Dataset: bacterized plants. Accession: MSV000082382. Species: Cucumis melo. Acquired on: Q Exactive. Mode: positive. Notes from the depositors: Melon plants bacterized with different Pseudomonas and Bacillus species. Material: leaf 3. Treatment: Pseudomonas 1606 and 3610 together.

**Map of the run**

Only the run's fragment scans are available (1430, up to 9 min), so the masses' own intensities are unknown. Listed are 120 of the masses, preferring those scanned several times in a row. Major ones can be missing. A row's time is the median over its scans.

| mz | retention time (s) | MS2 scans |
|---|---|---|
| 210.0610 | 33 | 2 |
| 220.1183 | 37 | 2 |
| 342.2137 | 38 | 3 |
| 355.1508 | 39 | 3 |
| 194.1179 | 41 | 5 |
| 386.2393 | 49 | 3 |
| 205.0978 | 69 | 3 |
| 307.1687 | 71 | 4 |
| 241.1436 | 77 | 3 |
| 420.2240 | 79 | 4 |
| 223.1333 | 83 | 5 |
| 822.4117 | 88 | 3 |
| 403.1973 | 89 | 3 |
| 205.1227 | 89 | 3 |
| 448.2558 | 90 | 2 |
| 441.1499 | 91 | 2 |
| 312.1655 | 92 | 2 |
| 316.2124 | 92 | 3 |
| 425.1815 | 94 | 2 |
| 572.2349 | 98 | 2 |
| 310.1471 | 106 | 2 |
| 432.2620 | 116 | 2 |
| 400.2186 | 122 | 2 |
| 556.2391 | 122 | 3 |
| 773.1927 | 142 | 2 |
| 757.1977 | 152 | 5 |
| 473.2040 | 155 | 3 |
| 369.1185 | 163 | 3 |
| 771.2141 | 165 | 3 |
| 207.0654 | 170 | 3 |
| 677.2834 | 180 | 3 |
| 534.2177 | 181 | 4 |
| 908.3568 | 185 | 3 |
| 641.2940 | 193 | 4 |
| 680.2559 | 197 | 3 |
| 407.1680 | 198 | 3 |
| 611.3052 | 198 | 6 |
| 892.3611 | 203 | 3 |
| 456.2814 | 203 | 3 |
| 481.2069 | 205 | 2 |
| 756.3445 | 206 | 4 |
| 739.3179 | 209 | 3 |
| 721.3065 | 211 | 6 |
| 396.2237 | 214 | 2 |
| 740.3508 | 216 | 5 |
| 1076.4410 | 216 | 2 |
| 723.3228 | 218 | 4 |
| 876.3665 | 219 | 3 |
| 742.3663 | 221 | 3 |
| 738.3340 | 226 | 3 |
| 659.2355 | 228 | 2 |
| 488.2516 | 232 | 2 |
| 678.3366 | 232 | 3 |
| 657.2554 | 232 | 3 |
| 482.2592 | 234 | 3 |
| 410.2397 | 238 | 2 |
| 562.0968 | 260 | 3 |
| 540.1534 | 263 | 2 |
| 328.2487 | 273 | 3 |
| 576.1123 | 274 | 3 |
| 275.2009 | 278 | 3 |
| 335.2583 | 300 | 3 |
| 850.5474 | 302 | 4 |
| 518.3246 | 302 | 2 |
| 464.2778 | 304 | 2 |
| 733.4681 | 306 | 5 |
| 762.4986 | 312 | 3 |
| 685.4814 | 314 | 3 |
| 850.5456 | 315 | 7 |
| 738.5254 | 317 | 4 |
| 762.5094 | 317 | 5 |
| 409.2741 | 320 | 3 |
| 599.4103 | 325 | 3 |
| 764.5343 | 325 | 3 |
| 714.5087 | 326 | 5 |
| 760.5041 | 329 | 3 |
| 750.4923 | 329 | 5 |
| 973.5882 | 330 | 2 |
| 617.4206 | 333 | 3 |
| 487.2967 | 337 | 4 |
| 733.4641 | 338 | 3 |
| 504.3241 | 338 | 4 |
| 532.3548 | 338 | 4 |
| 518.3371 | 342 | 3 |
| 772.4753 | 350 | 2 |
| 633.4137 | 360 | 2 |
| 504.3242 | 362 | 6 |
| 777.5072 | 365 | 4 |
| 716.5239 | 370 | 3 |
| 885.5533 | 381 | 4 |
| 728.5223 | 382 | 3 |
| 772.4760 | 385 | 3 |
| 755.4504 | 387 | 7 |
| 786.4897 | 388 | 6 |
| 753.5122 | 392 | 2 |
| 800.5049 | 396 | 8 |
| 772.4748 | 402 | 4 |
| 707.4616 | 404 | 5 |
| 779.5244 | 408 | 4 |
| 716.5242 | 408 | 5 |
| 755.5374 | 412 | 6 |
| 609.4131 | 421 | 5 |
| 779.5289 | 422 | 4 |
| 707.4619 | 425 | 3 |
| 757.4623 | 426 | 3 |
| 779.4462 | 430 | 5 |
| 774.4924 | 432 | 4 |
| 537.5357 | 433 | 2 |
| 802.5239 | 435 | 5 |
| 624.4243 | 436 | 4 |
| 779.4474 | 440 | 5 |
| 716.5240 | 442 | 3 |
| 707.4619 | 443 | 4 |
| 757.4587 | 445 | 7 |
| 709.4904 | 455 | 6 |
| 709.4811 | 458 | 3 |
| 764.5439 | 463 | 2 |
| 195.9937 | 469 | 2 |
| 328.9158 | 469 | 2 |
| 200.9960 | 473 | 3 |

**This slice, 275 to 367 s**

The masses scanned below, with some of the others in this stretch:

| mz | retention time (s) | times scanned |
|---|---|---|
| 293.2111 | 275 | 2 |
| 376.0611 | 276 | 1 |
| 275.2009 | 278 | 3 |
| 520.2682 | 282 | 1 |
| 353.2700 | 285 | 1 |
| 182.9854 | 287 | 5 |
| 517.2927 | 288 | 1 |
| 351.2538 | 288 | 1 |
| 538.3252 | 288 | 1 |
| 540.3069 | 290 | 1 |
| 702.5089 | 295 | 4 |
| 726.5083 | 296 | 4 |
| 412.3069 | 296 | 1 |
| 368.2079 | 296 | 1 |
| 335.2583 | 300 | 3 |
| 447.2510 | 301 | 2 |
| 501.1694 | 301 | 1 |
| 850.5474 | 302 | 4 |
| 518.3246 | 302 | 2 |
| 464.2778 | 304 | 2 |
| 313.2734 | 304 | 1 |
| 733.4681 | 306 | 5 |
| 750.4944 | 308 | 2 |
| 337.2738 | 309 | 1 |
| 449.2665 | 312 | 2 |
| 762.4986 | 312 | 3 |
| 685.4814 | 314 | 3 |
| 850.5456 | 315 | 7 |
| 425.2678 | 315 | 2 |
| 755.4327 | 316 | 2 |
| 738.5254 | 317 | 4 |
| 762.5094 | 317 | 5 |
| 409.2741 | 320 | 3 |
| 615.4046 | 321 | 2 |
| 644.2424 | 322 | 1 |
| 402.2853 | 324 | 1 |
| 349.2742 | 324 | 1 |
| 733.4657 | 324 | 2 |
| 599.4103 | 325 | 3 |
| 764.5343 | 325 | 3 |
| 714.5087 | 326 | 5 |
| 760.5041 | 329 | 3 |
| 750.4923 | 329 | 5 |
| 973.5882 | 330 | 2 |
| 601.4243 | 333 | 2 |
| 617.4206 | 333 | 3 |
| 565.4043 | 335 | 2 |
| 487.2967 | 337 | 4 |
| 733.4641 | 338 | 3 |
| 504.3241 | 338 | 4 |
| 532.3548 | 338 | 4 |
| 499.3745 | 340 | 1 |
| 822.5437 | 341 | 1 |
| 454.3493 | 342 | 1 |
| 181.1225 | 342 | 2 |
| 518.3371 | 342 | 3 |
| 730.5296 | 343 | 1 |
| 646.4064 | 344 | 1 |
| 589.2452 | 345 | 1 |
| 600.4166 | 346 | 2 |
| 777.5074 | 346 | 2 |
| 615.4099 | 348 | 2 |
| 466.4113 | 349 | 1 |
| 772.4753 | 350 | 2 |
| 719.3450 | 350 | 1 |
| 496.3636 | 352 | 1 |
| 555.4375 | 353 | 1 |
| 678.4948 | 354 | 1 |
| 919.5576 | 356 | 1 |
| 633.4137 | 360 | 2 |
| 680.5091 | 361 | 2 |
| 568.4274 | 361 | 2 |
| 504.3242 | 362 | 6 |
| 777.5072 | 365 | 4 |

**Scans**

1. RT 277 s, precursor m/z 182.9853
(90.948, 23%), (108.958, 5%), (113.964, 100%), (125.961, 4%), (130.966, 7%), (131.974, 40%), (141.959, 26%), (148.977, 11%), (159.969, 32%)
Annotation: Likely inorganic or metal-containing ion.

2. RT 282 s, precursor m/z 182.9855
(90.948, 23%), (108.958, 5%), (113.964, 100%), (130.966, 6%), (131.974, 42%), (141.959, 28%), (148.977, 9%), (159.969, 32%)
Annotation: Likely iron adduct ion: FeC5H7N2O2+.

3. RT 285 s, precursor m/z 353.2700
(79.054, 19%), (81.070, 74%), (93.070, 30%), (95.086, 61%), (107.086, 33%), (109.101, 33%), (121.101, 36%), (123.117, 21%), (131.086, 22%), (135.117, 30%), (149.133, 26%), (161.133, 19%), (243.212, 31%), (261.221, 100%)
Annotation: Composition C21H37O4+; not identified further. Class: Fatty Acyls.
Peak assignments:
  79.054 C6H7+
  81.070 C6H9+
  93.070 C7H9+
  95.086 C7H11+
  107.086 C8H11+
  109.101 C8H13+
  121.101 C9H13+
  123.117 C9H15+
  131.086 C10H11+
  135.117 C10H15+
  149.133 C11H17+
  161.133 C12H17+
  243.212 C18H27+
  261.221 C18H29O+ (loss of C3H8O3)

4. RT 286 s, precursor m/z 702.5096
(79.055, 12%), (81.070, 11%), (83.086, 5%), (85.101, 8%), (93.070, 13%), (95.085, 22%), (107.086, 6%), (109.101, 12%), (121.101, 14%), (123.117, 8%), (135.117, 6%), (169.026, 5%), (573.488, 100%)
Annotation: Composition C38H73NO8P+; not identified further. Class: Glycerophospholipids.
Peak assignments:
  79.055 C6H7+
  81.070 C6H9+
  83.086 C6H11+
  85.101 C6H13+
  93.070 C7H9+
  95.085 C7H11+
  107.086 C8H11+
  109.101 C8H13+
  121.101 C9H13+
  123.117 C9H15+
  135.117 C10H15+
  169.026 C4H10O5P+
  573.488 C37H65O4+

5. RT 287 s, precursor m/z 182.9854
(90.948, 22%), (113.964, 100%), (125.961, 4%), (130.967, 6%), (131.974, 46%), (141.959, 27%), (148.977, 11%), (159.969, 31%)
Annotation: Likely iron adduct ion: FeC5H7N2O2+.

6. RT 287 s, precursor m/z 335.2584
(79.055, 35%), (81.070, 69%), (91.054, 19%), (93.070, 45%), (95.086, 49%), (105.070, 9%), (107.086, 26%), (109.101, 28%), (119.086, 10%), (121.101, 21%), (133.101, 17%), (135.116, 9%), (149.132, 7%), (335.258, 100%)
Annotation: A weak lead: MG 18:3, C21H36O4, [M+H-H2O]+.
Peak assignments:
  79.055 C6H7+
  81.070 C6H9+
  91.054 C7H7+
  93.070 C7H9+
  95.086 C7H11+
  105.070 C8H9+
  107.086 C8H11+
  109.101 C8H13+
  119.086 C9H11+
  121.101 C9H13+
  133.101 C10H13+
  135.116 C10H15+
  149.132 C11H17+
  335.258 precursor

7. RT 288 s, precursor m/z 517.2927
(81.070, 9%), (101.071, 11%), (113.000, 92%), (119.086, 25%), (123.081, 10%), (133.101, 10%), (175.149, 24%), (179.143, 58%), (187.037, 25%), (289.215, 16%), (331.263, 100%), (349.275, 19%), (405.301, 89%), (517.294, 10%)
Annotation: Tentative composition C26H46O8P+.
Peak assignments:
  81.070 C6H9+
  113.000 CH6O4P+
  119.086 C9H11+
  123.081 C8H11O+
  133.101 C10H13+
  175.149 C13H19+
  179.143 C12H19O+
  187.037 C4H12O6P+
  289.215 C19H29O2+
  331.263 C22H35O2+
  349.275 C22H37O3+
  405.301 C25H41O4+
  517.294 precursor

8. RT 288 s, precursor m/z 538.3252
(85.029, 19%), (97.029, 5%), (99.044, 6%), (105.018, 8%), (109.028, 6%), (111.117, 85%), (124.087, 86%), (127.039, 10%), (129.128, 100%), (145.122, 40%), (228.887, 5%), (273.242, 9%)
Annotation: By mass alone: 145.122 C8H17O2+, 129.128 C8H17O+, 127.039 C6H7O3+, 124.087 C6H10N3+, 111.117 C8H15+, 109.028 C6H5O2+, 105.018 C3H5O4+, 85.029 C4H5O2+. Candidate ion formulas, none certain: C26H44N5O7+ 0.11. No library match.

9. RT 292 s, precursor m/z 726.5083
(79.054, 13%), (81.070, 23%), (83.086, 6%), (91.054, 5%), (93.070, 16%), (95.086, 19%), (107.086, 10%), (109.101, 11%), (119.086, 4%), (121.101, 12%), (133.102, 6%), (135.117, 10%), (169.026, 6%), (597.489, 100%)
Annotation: [M+NH4]+ of C40H69O8P; a weak lead is CCC=CCC=CCC=CCCCCCCCC(=O)OC(COC(=O)CCCCCCCC=CCC=CCCCCC)COP(=O)(O)OC or something close to it.
Peak assignments:
  79.054 C6H7+
  81.070 C6H9+
  83.086 C6H11+
  91.054 C7H7+
  93.070 C7H9+
  95.086 C7H11+
  107.086 C8H11+
  109.101 C8H13+
  119.086 C9H11+
  121.101 C9H13+
  133.102 C10H13+
  135.117 C10H15+
  169.026 C4H10O5P+
  597.489 C39H65O4+

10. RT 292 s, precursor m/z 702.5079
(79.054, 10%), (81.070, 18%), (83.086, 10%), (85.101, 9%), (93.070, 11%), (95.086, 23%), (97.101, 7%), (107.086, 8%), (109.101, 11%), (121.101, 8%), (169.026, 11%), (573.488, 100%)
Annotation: Composition C38H73NO8P+; not identified further. Class: Glycerophospholipids.
Peak assignments:
  79.054 C6H7+
  81.070 C6H9+
  83.086 C6H11+
  85.101 C6H13+
  93.070 C7H9+
  95.086 C7H11+
  97.101 C7H13+
  107.086 C8H11+
  109.101 C8H13+
  121.101 C9H13+
  169.026 C4H10O5P+
  573.488 C37H65O4+

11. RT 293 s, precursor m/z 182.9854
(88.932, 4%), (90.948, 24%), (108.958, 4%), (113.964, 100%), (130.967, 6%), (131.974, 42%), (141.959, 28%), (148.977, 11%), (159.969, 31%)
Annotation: Likely iron adduct ion: FeC5H7N2O2+.

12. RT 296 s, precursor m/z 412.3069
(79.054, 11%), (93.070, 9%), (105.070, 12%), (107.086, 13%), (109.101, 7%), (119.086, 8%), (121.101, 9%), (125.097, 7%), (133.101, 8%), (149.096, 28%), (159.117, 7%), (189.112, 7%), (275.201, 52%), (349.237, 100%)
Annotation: Likely formula C23H38O5 ([M+NH4]+, ion C23H42NO5+).
Peak assignments:
  79.054 C6H7+
  93.070 C7H9+
  105.070 C8H9+
  107.086 C8H11+
  109.101 C8H13+
  119.086 C9H11+
  121.101 C9H13+
  125.097 C8H13O+
  133.101 C10H13+
  149.096 C10H13O+
  159.117 C12H15+
  189.112 C9H17O4+
  349.237 C21H33O4+

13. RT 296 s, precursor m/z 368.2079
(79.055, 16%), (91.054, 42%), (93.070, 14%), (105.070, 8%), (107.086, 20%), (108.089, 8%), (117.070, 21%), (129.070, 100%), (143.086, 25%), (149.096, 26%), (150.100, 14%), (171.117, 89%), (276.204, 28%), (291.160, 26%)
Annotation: Likely formula C19H26O6 ([M+NH4]+, ion C19H30NO6+).
Peak assignments:
  79.055 C6H7+
  91.054 C7H7+
  93.070 C7H9+
  105.070 C8H9+
  107.086 C8H11+
  117.070 C9H9+
  129.070 C10H9+
  143.086 C11H11+
  149.096 C10H13O+
  171.117 C13H15+
  291.160 C17H23O4+ (loss of C2H7NO2)

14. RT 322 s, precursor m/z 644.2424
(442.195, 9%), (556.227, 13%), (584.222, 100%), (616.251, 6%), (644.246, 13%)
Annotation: Tentative composition C34H35N4O9+. What was isolated is the M+1 isotope of that ion.

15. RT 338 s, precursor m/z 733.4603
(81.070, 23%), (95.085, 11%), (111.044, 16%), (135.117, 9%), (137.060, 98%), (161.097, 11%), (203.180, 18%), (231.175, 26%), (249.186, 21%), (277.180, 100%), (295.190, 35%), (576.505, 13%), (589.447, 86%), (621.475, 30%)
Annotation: By mass alone: 135.117 C10H15+, 111.044 C6H7O2+, 95.085 C7H11+, 81.070 C6H9+. Formula: undetermined. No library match.

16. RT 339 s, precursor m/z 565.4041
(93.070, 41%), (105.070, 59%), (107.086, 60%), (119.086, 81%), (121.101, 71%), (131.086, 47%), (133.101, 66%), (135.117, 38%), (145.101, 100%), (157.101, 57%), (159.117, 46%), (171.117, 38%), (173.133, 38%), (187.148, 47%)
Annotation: [M+H]+ of C40H52O2; a weak lead is CC(C#CC1=C(C)CC(O)CC1(C)C)=CC=CC(C)=CC=CC=C(C)C=CC=C(C)C#CC1C(C)=CC(O)CC1(C)C or something close to it.
Peak assignments:
  93.070 C7H9+
  105.070 C8H9+
  107.086 C8H11+
  119.086 C9H11+
  121.101 C9H13+
  131.086 C10H11+
  133.101 C10H13+
  135.117 C10H15+
  145.101 C11H13+
  157.101 C12H13+
  159.117 C12H15+
  171.117 C13H15+
  173.133 C13H17+
  187.148 C14H19+
Chance of each structure:
  violaxanthin, CC(C=CC=C(C)C=CC12OC1(C)CC(O)CC2(C)C)=CC=CC=C(C)C=CC=C(C)C=CC12OC1(C)CC(O)CC2(C)C as [M+H-2H2O]+ (0.05)
  CC(C#CC1=C(C)CC(O)CC1(C)C)=CC=CC(C)=CC=CC=C(C)C=CC=C(C)C#CC1C(C)=CC(O)CC1(C)C as [M+H]+ (0.05)
  none of these (0.90)

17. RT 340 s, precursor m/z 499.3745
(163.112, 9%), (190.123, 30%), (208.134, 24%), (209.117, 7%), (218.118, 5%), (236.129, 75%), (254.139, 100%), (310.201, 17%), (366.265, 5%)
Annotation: Tentative composition C27H51N2O6+.
Peak assignments:
  163.112 C11H15O+
  190.123 C12H16NO+
  208.134 C12H18NO2+
  209.117 C12H17O3+
  218.118 C13H16NO2+
  236.129 C13H18NO3+
  254.139 C13H20NO4+
  310.201 C17H28NO4+
  366.265 C21H36NO4+

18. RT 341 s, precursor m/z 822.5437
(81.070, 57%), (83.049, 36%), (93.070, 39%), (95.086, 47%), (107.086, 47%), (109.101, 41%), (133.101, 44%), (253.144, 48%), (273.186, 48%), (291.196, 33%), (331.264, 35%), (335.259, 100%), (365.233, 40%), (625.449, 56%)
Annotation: By mass alone: 133.101 C10H13+, 109.101 C8H13+, 107.086 C8H11+, 95.086 C7H11+, 93.070 C7H9+, 83.049 C5H7O+, 81.070 C6H9+. Formula: undetermined. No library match.

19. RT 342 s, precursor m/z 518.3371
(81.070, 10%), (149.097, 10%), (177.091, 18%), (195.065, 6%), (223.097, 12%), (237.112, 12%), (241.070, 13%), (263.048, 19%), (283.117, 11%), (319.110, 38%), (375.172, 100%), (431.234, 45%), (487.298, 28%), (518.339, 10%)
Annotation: By mass alone: 149.097 C10H13O+, 81.070 C6H9+. Formula: undetermined. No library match.

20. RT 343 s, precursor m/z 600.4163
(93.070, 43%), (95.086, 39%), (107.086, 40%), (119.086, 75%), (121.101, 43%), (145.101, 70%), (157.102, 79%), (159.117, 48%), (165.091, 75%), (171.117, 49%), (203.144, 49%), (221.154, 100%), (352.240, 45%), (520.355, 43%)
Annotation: Composition C40H55O4+; not identified further. Class: Prenol lipids. What was isolated is the M+1 isotope of that ion.

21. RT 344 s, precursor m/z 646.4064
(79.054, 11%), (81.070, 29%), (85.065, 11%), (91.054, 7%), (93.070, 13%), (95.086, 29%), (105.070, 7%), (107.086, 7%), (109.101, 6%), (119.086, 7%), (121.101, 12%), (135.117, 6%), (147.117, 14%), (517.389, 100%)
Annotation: By mass alone: 147.117 C11H15+, 135.117 C10H15+, 121.101 C9H13+, 119.086 C9H11+, 109.101 C8H13+, 107.086 C8H11+, 105.070 C8H9+, 95.086 C7H11+, 93.070 C7H9+, 91.054 C7H7+, 85.065 C5H9O+, 81.070 C6H9+, 79.054 C6H7+. Candidate ion formulas, none certain: C35H56N3O8+ 0.21. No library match.

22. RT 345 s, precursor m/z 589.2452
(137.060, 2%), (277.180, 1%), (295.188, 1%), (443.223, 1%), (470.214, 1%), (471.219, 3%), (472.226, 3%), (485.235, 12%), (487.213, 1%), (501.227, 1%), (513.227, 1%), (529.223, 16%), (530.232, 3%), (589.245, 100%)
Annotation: Tentative composition C35H33N4O5+.
Peak assignments:
  137.060 C8H9O2+
  487.213 C31H27N4O2+
  501.227 C32H29N4O2+ (loss of C3H4O3)
  513.227 C33H29N4O2+ (loss of C2H4O3)
  529.223 C33H29N4O3+ (loss of C2H4O2)
  589.245 precursor
Chance of each structure for C35H32N4O5 [M+H]+:
  C=CC1=C(C)c2cc3[nH]c(c(C=CC(=O)O)c3C)c3c4nc(cc5[nH]c(cc1n2)c(C)c5CC)C(C)=C4C(=O)C3C(=O)OC (0.27)
  none of these (0.73)

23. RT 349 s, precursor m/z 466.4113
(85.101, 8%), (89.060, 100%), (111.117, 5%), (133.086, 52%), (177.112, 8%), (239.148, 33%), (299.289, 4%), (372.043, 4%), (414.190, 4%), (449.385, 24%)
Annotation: [M+NH4]+ of C25H52O6; a weak lead is CCCCCCCCCCCCCCCOCCOCCOCCOCCOCCO or something close to it. Class: Organooxygen compounds.
Peak assignments:
  85.101 C6H13+
  111.117 C8H15+
  239.148 C10H23O6+
  449.385 C25H53O6+ (loss of NH3)

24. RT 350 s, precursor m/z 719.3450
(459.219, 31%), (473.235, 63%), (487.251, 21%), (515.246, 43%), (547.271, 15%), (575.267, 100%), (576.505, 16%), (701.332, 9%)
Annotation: Candidate ion formulas, none certain: C42H47N4O7+ 0.24. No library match.

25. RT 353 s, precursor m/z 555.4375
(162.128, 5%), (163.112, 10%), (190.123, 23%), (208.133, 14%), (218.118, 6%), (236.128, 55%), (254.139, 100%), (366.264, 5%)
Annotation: Tentative composition C31H59N2O6+.
Peak assignments:
  162.128 C11H16N+
  163.112 C11H15O+
  190.123 C12H16NO+
  208.133 C12H18NO2+
  218.118 C13H16NO2+
  236.128 C13H18NO3+
  254.139 C13H20NO4+
  366.264 C21H36NO4+

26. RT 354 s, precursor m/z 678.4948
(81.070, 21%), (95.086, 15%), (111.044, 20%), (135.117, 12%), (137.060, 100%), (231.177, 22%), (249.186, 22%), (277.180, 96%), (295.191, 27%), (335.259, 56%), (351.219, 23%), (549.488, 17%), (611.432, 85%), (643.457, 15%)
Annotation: Tentative composition C39H68NO8+.
Peak assignments:
  81.070 C6H9+
  95.086 C7H11+
  111.044 C6H7O2+
  135.117 C10H15+
  137.060 C8H9O2+
  249.186 C16H25O2+
  277.180 C17H25O3+
  295.191 C17H27O4+
  335.259 C21H35O3+
  351.219 C23H29NO2+•
  549.488 C35H65O4+
  611.432 C38H59O6+
  643.457 C39H63O7+ (loss of H2O + NH3)

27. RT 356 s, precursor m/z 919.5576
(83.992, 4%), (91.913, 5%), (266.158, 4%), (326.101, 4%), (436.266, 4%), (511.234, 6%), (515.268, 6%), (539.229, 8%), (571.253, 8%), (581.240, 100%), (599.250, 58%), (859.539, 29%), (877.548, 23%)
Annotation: Tentative composition C55H75N4O8+.
Peak assignments:
  436.266 C19H38N3O8+
  539.229 C31H31N4O5+
  581.240 C33H33N4O6+
  599.250 C33H35N4O7+
  859.539 C53H71N4O6+ (loss of C2H4O2)
  877.548 C53H73N4O7+ (loss of C2H2O)

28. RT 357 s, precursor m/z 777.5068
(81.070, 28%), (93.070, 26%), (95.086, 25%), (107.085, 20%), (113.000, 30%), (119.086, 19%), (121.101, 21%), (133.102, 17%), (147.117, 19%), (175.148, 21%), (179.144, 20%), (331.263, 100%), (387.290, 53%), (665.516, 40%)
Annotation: By mass alone: 147.117 C11H15+, 133.102 C10H13+, 121.101 C9H13+, 119.086 C9H11+, 107.085 C8H11+, 95.086 C7H11+, 93.070 C7H9+, 81.070 C6H9+. Formula: undetermined. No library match.

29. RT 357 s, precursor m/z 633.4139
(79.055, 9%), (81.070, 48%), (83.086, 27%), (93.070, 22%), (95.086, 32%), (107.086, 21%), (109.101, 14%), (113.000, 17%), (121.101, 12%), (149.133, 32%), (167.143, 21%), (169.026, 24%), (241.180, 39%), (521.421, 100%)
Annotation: A weak lead: PA 30:2;O, C33H61O9P, [M+H]+.
Peak assignments:
  79.055 C6H7+
  81.070 C6H9+
  83.086 C6H11+
  93.070 C7H9+
  95.086 C7H11+
  107.086 C8H11+
  109.101 C8H13+
  113.000 CH6O4P+
  121.101 C9H13+
  149.133 C11H17+
  167.143 C11H19O+
  169.026 C4H10O5P+
  241.180 C14H25O3+
  521.421 C32H57O5+

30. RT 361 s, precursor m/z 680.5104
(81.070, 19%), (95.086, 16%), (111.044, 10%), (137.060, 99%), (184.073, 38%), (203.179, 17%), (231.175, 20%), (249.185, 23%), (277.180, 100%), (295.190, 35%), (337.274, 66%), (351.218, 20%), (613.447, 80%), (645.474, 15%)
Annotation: Mass differences fit H2O + NH3 to 645.474. Candidate ion formulas, none certain: C39H70NO8+ 0.86. If right, neutral C39H69NO8, [M+H]+. Assuming C39H70NO8+: fragments: 645.474 C39H65O7+, 613.447 C38H61O6+, 351.218 C20H31O5+, 337.274 C21H37O3+, 295.190 C17H27O4+, 277.180 C17H25O3+, 249.185 C16H25O2+, 231.175 C16H23O+, 203.179 C15H23+, 137.060 C8H9O2+, 111.044 C6H7O2+, 95.086 C7H11+, 81.070 C6H9+. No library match.

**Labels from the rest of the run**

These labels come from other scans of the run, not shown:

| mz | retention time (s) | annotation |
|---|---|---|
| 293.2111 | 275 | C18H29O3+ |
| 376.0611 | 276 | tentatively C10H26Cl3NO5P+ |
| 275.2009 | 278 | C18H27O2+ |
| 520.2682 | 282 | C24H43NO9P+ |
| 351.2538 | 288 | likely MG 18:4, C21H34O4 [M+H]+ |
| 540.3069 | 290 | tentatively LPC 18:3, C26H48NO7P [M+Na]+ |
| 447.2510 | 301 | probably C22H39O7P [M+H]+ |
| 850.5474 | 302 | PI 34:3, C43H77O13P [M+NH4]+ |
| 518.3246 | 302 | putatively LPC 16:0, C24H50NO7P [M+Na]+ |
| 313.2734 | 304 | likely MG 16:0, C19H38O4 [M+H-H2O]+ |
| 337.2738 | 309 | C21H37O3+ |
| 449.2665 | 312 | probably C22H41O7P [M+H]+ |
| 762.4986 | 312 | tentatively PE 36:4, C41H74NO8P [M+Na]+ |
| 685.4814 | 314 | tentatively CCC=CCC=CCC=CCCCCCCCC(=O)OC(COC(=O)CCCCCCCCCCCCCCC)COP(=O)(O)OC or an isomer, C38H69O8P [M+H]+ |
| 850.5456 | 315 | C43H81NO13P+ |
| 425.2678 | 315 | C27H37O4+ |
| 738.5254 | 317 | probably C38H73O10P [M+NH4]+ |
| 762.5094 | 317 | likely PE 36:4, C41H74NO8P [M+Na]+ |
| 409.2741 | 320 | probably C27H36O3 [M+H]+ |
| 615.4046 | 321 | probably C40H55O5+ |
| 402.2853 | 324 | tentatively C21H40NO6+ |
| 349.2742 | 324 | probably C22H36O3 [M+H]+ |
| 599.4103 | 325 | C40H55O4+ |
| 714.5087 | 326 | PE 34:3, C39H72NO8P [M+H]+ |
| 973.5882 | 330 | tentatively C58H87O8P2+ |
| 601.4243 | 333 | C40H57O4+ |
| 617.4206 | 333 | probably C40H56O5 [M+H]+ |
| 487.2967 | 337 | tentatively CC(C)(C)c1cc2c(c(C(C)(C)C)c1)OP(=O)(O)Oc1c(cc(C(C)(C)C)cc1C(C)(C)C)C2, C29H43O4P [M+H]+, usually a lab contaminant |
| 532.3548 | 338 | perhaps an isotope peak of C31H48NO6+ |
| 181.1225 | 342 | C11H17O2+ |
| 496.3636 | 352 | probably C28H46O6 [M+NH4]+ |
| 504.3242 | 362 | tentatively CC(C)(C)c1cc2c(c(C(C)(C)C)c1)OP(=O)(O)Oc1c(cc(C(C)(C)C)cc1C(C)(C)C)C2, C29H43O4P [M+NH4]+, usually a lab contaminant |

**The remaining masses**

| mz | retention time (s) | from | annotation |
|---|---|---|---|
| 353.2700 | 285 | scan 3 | C21H37O4+ |
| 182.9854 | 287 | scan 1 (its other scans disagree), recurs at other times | probably an inorganic or metal-containing ion (perhaps background, or a peak's tail) |
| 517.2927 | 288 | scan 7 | tentatively C26H46O8P+ |
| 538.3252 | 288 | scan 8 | unknown |
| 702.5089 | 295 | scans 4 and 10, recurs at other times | C38H73NO8P+ (perhaps background, or a peak's tail) |
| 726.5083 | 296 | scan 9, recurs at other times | tentatively CCC=CCC=CCC=CCCCCCCCC(=O)OC(COC(=O)CCCCCCCC=CCC=CCCCCC)COP(=O)(O)OC or an isomer, C40H69O8P [M+NH4]+ (perhaps background, or a peak's tail) |
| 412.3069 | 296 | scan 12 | probably C23H38O5 [M+NH4]+ |
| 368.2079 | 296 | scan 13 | probably C19H26O6 [M+NH4]+ |
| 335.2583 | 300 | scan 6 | tentatively MG 18:3, C21H36O4 [M+H-H2O]+ |
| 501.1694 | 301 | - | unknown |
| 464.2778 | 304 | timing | probably [M+NH4]+ of the molecule that gives 447.2510 (C22H39O7P) |
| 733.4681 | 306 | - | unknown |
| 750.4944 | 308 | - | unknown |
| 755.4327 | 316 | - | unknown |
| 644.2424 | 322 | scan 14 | perhaps an isotope peak of C34H35N4O9+ |
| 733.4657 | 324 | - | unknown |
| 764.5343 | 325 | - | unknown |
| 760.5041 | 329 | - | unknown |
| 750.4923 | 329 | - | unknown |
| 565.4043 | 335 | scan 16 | tentatively CC(C#CC1=C(C)CC(O)CC1(C)C)=CC=CC(C)=CC=CC=C(C)C=CC=C(C)C#CC1C(C)=CC(O)CC1(C)C or an isomer, C40H52O2 [M+H]+ |
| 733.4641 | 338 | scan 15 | unknown |
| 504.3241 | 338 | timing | probably [M+NH4]+ of the molecule that gives 487.2967 (C29H43O4P), usually a lab contaminant |
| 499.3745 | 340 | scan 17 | tentatively C27H51N2O6+ |
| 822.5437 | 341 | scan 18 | unknown |
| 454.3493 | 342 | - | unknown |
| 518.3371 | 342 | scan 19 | unknown |
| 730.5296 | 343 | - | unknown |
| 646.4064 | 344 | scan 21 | unknown |
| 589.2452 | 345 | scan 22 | tentatively C35H33N4O5+ |
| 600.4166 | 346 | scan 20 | perhaps an isotope peak of C40H55O4+ |
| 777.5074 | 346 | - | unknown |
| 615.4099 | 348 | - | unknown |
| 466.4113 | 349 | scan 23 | tentatively CCCCCCCCCCCCCCCOCCOCCOCCOCCOCCO or an isomer, C25H52O6 [M+NH4]+, usually a lab contaminant |
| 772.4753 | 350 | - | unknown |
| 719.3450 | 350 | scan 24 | unknown |
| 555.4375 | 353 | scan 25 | tentatively C31H59N2O6+ |
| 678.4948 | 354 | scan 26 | tentatively C39H68NO8+ |
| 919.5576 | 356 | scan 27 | tentatively C55H75N4O8+ |
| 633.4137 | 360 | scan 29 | tentatively PA 30:2;O, C33H61O9P [M+H]+ |
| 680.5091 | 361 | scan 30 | unknown |
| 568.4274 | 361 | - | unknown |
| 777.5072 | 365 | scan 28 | unknown |

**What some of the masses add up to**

- At 301 s, 2 masses probably come from one molecule, C22H39O7P: 447.2510 [M+H]+ and 464.2778 [M+NH4]+.
- At 337 s, 2 masses probably come from one molecule, tentatively CC(C)(C)c1cc2c(c(C(C)(C)C)c1)OP(=O)(O)Oc1c(cc(C(C)(C)C)cc1C(C)(C)C)C2 (C29H43O4P), usually a lab contaminant: 487.2967 [M+H]+ and 504.3241 [M+NH4]+.